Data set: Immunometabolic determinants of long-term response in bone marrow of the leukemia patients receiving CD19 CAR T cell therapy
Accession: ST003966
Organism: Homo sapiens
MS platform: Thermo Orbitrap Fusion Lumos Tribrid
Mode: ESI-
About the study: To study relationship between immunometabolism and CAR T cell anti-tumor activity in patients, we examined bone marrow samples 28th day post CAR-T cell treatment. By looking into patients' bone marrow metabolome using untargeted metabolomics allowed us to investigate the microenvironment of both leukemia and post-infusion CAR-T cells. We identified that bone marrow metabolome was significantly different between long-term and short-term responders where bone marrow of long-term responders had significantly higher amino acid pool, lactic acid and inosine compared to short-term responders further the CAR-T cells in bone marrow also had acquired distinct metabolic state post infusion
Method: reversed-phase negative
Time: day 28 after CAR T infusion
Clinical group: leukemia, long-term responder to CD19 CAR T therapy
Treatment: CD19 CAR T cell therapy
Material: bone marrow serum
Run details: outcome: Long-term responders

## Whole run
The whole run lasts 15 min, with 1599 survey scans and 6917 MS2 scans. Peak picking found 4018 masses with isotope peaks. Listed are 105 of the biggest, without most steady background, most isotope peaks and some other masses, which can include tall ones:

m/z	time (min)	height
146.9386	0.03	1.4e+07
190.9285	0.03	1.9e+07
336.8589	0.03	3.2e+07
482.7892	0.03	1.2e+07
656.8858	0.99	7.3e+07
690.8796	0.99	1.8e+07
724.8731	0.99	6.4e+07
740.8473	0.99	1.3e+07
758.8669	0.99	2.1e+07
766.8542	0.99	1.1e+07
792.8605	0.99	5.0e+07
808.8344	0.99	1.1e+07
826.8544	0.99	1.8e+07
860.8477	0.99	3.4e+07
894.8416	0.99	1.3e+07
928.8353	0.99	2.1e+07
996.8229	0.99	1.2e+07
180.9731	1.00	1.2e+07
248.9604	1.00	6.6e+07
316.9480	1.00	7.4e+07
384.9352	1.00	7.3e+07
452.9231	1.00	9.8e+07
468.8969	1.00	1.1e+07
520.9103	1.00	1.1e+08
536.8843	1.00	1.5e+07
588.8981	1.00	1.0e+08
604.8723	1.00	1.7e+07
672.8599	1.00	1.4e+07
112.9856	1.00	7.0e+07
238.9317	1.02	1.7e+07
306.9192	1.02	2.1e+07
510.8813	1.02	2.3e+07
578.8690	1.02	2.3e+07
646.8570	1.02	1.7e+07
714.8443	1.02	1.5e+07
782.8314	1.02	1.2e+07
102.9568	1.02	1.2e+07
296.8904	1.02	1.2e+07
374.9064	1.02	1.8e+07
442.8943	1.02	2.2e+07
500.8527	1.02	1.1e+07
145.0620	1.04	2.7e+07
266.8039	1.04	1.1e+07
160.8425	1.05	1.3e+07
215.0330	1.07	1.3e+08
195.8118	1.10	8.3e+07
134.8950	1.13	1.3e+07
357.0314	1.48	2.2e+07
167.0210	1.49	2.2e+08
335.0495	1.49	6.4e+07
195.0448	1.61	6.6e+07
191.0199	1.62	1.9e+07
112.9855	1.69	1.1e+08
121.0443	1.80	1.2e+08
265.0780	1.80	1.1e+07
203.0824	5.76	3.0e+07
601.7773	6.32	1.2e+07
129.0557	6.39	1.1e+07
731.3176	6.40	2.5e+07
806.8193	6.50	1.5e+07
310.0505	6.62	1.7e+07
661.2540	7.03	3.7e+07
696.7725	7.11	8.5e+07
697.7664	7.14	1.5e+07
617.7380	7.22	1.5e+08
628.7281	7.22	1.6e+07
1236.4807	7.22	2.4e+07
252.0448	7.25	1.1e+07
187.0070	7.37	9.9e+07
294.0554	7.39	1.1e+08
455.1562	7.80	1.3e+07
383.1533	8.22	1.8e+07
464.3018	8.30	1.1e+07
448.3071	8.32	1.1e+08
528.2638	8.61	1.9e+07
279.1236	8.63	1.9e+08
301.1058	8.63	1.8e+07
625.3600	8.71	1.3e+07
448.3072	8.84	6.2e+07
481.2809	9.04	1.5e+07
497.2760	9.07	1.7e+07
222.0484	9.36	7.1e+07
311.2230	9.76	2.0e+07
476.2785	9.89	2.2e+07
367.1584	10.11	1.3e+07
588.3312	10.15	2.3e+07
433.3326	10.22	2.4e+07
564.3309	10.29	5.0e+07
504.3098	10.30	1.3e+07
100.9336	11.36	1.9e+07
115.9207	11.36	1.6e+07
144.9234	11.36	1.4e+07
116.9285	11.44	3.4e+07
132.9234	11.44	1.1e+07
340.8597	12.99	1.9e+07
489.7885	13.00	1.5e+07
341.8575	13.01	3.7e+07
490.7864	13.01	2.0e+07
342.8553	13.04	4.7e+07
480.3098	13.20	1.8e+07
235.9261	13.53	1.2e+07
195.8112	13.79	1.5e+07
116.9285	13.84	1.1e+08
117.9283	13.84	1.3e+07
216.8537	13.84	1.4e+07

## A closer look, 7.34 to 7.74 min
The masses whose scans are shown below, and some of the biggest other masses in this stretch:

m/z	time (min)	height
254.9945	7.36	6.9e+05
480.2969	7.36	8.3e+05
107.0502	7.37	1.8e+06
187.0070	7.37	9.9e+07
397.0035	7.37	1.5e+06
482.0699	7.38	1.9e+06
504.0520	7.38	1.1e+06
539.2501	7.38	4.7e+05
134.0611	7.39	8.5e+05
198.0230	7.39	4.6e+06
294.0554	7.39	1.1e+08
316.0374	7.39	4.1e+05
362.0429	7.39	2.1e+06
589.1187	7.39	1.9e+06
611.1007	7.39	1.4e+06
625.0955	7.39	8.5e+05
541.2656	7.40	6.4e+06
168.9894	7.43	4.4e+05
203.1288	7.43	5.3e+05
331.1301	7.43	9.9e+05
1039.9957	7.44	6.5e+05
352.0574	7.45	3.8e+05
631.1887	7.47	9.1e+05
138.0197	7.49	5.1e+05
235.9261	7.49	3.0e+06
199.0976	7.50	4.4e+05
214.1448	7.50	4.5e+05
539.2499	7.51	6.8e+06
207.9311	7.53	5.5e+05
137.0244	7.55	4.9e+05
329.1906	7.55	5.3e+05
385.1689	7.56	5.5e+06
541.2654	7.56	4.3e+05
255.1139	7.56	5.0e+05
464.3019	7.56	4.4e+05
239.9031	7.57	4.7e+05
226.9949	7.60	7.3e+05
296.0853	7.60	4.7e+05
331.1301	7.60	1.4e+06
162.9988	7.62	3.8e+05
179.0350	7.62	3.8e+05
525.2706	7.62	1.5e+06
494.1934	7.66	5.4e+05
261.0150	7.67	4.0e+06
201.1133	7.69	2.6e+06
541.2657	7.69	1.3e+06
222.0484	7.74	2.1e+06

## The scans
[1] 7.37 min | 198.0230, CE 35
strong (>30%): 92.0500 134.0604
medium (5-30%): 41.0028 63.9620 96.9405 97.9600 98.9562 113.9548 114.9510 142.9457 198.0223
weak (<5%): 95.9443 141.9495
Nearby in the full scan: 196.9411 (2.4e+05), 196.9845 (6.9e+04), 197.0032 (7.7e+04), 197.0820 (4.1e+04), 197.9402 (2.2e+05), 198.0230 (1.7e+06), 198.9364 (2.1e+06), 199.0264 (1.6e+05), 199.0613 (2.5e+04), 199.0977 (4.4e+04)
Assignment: Likely formula C8H9NO3S ([M-H]-, ion C8H8NO3S-). (p = 0.76).
Ranked candidates for C8H9NO3S [M-H]-:
- 4-acetamidobenzenesulfinic acid, CC(=O)Nc1ccc(S(=O)O)cc1 0.12
- [acetyl(sulfino)amino]benzene, CC(=O)N(c1ccccc1)S(=O)O 0.12
- 1-acetyl-4-(sulfinoamino)benzene, CC(=O)c1ccc(NS(=O)O)cc1 0.04
- something else 0.72

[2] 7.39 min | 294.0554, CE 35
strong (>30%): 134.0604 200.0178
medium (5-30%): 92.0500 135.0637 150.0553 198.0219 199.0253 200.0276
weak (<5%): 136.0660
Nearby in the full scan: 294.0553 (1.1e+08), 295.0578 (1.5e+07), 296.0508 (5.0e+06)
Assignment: Ion formula C12H12N3O4S-; adduct and structure open. (p = 1.00) Class: Benzene and substituted derivatives.

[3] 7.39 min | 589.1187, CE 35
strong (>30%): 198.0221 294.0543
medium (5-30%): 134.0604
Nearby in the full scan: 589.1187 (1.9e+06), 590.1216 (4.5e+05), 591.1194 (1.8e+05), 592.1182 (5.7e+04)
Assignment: Comes out with scan 2, and the two masses fit one molecule, C12H13N3O4S, as [M-H]- there and [2M-H]- here. The ion is then C24H25N6O8S2-.

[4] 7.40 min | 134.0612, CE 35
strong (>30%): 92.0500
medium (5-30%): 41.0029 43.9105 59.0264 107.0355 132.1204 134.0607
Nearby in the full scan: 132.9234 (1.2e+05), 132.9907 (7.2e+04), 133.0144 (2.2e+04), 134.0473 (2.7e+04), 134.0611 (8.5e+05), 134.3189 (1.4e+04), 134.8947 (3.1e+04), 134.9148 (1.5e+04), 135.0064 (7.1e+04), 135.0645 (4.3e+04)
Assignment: Comes out with scan 1, which has this ion among its fragments, so it may be a piece broken off in the ion source. From this scan alone: Ion formula C8H8NO-; adduct and structure open. Possibly formed in the source. (p = 1.00)

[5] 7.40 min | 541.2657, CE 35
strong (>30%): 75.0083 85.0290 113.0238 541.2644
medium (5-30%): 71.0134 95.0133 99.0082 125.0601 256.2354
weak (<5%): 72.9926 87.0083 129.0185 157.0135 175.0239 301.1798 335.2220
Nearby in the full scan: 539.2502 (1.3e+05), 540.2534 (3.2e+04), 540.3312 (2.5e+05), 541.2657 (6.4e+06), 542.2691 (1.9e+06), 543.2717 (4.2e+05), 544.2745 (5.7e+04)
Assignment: Likely formula C27H42O11 ([M-H]-, ion C27H41O11-). (p = 0.85). Class: Steroids and steroid derivatives.
Ranked candidates for C27H42O11 [M-H]-:
- Cortolone-3-glucuronide, CC12CC(OC3OC(C(=O)O)C(O)C(O)C3O)CCC1CCC1C2C(=O)CC2(C)C1CCC2(O)C(O)CO 0.24
- CC12CCC(O)CC1CCC1C2C(O)CC2(C)C1CCC2(O)C(=O)COC1OC(C(=O)O)C(O)C(O)C1O 0.13
- CC12CCC(OC3OC(C(=O)O)C(O)C(O)C3O)CC1CCC1C2C(O)CC2(C)C1CCC2(O)C(=O)CO 0.13
- something else 0.50

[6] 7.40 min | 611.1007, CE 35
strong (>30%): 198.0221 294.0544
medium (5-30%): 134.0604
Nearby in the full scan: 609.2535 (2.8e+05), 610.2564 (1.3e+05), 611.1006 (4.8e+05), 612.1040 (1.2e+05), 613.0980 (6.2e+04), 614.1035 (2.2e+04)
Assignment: Appears at about the same time as scan 2, and the two masses fit one molecule, C12H13N3O4S, as [M-H]- there and [2M+Na-2H]- here. So this ion is probably C24H24N6NaO8S2-.

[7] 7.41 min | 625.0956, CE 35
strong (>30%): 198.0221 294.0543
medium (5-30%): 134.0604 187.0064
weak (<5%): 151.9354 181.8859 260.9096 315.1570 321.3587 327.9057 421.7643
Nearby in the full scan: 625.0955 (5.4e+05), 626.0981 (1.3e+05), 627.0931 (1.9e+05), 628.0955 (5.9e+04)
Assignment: Ion formula C24H26ClN6O8S2-; adduct and structure open. Another ion of the same compound would help confirm this. (p = 0.96)

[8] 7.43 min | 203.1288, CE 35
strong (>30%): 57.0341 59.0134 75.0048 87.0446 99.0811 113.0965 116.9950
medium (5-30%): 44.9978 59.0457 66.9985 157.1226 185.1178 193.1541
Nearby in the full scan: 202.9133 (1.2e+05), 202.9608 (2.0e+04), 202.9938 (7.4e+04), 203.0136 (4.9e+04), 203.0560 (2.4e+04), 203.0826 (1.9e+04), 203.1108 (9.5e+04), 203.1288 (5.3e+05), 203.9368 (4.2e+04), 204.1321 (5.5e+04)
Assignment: Ion formula C10H19O4-; adduct and structure open. (p = 0.94)

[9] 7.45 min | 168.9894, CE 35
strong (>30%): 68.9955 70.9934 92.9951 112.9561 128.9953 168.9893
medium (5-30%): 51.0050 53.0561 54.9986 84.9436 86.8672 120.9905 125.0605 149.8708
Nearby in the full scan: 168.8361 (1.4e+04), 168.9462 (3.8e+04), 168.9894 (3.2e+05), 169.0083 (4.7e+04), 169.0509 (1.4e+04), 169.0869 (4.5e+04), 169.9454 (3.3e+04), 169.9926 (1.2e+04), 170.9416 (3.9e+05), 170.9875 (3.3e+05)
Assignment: Best ion formula, uncertain: C3F7-. Some main peaks are unassigned, so the spectrum may be mixed.

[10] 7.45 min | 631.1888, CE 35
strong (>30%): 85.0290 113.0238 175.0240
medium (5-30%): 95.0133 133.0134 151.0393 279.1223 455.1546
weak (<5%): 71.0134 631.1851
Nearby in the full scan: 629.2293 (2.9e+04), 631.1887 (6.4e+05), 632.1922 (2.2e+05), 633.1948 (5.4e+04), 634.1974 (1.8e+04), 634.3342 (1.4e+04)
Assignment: Neutral losses: C6H8O6 to 455.1546. Likely formula C27H36O17 ([M-H]-, ion C27H35O17-). (p = 0.80)

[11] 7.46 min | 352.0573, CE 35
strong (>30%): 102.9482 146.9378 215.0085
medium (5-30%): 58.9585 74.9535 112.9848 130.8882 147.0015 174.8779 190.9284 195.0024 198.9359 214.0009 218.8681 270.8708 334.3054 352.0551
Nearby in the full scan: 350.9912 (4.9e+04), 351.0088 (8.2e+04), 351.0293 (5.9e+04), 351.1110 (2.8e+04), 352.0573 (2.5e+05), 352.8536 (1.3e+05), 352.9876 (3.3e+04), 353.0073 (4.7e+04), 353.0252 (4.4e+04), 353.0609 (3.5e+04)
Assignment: Tentatively 4'-O-Demethyl pantoprazole sulfide, COc1c(CSc2nc3ccc(OC(F)F)cc3[nH]2)[nH]ccc1=O (C15H13F2N3O3S, [M-H]-). Some main peaks are unassigned, so the spectrum may be mixed.

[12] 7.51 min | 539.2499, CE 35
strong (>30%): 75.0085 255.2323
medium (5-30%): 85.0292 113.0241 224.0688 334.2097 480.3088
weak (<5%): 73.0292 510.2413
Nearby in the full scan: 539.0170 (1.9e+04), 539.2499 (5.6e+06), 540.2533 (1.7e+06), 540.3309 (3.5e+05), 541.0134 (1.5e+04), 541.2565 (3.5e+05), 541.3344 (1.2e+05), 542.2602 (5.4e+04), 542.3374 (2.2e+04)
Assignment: Tentatively CC12CCC(OC3OC(C(=O)O)C(O)C(O)C3O)CC1CCC1C2C(=O)CC2(C)C1CCC2(O)C(=O)CO or a related isomer (C27H40O11, [M-H]-). A better scan would help confirm this. (p = 0.52)

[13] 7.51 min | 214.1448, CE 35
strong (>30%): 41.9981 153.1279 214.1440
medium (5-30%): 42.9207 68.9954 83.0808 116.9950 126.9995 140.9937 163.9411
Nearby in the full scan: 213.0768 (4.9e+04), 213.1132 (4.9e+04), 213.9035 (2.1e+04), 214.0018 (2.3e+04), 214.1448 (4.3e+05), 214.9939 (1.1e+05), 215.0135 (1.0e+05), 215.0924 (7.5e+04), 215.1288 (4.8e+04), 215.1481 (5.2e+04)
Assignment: Best ion formula, uncertain: C11H20NO3-. (p = 0.84)

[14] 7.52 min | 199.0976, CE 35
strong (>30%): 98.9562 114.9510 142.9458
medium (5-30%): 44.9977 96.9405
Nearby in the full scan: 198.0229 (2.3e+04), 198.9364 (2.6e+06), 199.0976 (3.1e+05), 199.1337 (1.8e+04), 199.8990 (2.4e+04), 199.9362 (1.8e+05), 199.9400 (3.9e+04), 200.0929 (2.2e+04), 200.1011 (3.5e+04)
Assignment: Best ion formula, uncertain: C10H15O4-. Some main peaks are unassigned, so the spectrum may be mixed. The spectrum may be mixed.

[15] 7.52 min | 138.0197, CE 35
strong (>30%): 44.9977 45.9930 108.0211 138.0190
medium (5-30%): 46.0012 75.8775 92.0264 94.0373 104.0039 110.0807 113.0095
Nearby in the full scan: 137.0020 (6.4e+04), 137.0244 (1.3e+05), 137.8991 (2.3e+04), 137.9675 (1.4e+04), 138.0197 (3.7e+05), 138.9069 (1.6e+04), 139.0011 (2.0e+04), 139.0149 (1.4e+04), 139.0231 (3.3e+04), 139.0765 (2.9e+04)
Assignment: Likely formula C6H5NO3 ([M-H]-, ion C6H4NO3-).

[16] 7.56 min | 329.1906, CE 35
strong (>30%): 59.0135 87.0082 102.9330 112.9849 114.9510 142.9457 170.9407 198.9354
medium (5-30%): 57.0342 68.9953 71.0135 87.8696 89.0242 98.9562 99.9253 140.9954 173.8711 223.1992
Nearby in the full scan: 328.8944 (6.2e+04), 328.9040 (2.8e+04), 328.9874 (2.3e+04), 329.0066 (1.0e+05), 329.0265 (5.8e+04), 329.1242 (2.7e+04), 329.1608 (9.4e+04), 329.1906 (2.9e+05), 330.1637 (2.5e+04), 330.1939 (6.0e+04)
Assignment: No formula scored well. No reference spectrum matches. The spectrum may be mixed.

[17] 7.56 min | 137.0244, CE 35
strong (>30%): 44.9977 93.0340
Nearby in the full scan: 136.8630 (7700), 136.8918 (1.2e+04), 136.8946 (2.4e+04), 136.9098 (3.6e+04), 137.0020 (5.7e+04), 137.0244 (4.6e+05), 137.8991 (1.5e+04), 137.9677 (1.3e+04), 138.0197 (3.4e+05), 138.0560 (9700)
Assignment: Neutral losses: CO2 to 93.0340. Likely formula C7H6O3 ([M-H]-, ion C7H5O3-). (p = 0.87).
Ranked candidates for C7H6O3 [M-H]-:
- Salicylic acid, O=C(O)c1ccccc1O 0.28
- 4-oxocyclohexa-2,5-diene-1-carboxylic acid, O=C1C=CC(C(=O)O)C=C1 0.17
- something else 0.55

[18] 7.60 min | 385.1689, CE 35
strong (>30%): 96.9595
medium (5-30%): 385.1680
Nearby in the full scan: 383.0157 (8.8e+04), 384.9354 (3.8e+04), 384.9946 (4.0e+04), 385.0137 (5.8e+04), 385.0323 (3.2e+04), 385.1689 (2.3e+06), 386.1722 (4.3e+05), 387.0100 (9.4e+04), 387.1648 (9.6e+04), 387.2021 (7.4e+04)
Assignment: Likely formula C19H30O6S ([M-H]-, ion C19H29O6S-). (p = 0.71). Class: Steroids and steroid derivatives.
Ranked candidates for C19H30O6S [M-H]-:
- CC12CCC(OS(=O)(=O)O)CC1=CCC1C2CCC2(C)C(O)C(O)CC12 0.13
- 11-beta-Hydroxyandrosterone-3-sulfate, CC12CC(O)C3C(CCC4CC(OS(=O)(=O)O)CCC43C)C1CCC2=O 0.10
- something else 0.77

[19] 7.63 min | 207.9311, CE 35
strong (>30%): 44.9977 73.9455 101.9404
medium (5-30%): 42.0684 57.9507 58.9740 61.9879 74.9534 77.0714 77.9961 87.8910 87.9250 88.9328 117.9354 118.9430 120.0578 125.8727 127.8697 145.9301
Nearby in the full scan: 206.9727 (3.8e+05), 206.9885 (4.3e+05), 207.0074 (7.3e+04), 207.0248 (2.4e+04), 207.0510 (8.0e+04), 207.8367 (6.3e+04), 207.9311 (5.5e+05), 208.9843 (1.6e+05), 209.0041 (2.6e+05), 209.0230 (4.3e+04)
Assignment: Reads as inorganic or metal-containing ion. (p = 0.80)

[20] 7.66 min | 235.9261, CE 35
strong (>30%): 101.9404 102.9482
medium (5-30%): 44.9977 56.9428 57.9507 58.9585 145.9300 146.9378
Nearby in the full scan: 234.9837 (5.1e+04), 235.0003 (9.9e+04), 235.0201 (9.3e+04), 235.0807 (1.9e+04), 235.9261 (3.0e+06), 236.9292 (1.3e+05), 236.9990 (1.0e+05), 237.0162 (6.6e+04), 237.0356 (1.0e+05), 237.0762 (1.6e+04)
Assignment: Reads as inorganic or metal-containing ion. (p = 0.80)

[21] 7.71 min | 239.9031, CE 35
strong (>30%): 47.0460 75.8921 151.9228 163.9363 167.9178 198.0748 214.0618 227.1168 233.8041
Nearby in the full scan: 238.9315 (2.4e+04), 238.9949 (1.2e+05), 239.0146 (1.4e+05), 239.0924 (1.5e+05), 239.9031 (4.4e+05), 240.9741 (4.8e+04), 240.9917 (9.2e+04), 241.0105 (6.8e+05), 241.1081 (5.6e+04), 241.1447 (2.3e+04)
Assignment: Reads as inorganic or metal-containing ion. (p = 0.65)

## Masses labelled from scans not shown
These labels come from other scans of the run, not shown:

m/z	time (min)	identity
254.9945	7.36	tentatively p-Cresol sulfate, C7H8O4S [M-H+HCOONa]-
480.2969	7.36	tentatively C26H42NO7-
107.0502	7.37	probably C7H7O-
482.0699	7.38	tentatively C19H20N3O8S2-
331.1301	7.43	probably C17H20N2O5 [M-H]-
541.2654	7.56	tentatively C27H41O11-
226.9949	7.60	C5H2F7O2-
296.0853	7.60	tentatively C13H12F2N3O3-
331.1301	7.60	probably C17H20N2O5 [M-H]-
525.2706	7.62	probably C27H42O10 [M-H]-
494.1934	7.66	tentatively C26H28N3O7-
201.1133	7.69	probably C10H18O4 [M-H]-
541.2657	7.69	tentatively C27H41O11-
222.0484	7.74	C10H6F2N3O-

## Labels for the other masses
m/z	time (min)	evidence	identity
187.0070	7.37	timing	probably [M-H]- of the molecule that gives 254.9945 (tentatively p-Cresol sulfate)
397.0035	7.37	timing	probably [2M+Na-2H]- of the molecule that gives 254.9945 (tentatively p-Cresol sulfate)
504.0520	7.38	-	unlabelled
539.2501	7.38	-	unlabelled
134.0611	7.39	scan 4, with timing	C8H8NO-, probably an in-source fragment of the molecule that gives 198.0230 (C8H9NO3S)
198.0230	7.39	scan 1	probably C8H9NO3S [M-H]-
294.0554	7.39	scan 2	C12H12N3O4S-, which with 316.0374, 362.0429, 589.1187 and 611.1007 fits [M-H]- of C12H13N3O4S
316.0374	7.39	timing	probably [M+Na-2H]- of the molecule that gives 294.0554 (C12H13N3O4S)
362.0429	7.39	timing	probably [M-H+HCOONa]- of the molecule that gives 294.0554 (C12H13N3O4S)
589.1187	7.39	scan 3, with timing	probably [2M-H]- of the molecule that gives 294.0554 (C12H13N3O4S)
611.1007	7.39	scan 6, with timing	probably [2M+Na-2H]- of the molecule that gives 294.0554 (C12H13N3O4S)
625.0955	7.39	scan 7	probably C24H26ClN6O8S2-
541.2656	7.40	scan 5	probably C27H42O11 [M-H]-
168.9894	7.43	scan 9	tentatively C3F7- (the spectrum may be mixed)
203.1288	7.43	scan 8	C10H19O4-
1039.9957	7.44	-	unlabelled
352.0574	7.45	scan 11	tentatively 4'-O-Demethyl pantoprazole sulfide, C15H13F2N3O3S [M-H]- (the spectrum may be mixed)
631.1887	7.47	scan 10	probably C27H36O17 [M-H]-
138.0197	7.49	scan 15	probably C6H5NO3 [M-H]-
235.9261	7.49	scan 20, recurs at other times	probably an inorganic or metal-containing ion (perhaps background, or a peak's tail)
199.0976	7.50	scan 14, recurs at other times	tentatively C10H15O4- (the spectrum may be mixed) (perhaps background, or a peak's tail)
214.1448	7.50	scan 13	tentatively C11H20NO3-
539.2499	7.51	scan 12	tentatively CC12CCC(OC3OC(C(=O)O)C(O)C(O)C3O)CC1CCC1C2C(=O)CC2(C)C1CCC2(O)C(=O)CO or an isomer, C27H40O11 [M-H]-
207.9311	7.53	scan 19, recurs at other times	probably an inorganic or metal-containing ion (perhaps background, or a peak's tail)
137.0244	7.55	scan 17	probably C7H6O3 [M-H]-
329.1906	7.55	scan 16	unlabelled
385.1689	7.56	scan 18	probably C19H30O6S [M-H]-
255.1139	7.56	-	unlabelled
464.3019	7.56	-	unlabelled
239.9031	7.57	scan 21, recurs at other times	probably an inorganic or metal-containing ion (perhaps background, or a peak's tail)
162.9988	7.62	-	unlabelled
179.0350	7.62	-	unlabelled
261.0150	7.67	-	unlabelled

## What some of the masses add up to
- At 7.36 min, 3 masses probably come from one molecule, tentatively p-Cresol sulfate (C7H8O4S): 254.9945 [M-H+HCOONa]-, 187.0070 [M-H]- and 397.0035 [2M+Na-2H]-.
- At 7.39 min, 2 masses probably come from one molecule, C8H9NO3S: 198.0230 [M-H]- and 134.0611 fragment.
- At 7.39 min, 5 masses probably come from one molecule, C12H13N3O4S: 294.0554 [M-H]-, 316.0374 [M+Na-2H]-, 362.0429 [M-H+HCOONa]-, 589.1187 [2M-H]- and 611.1007 [2M+Na-2H]-.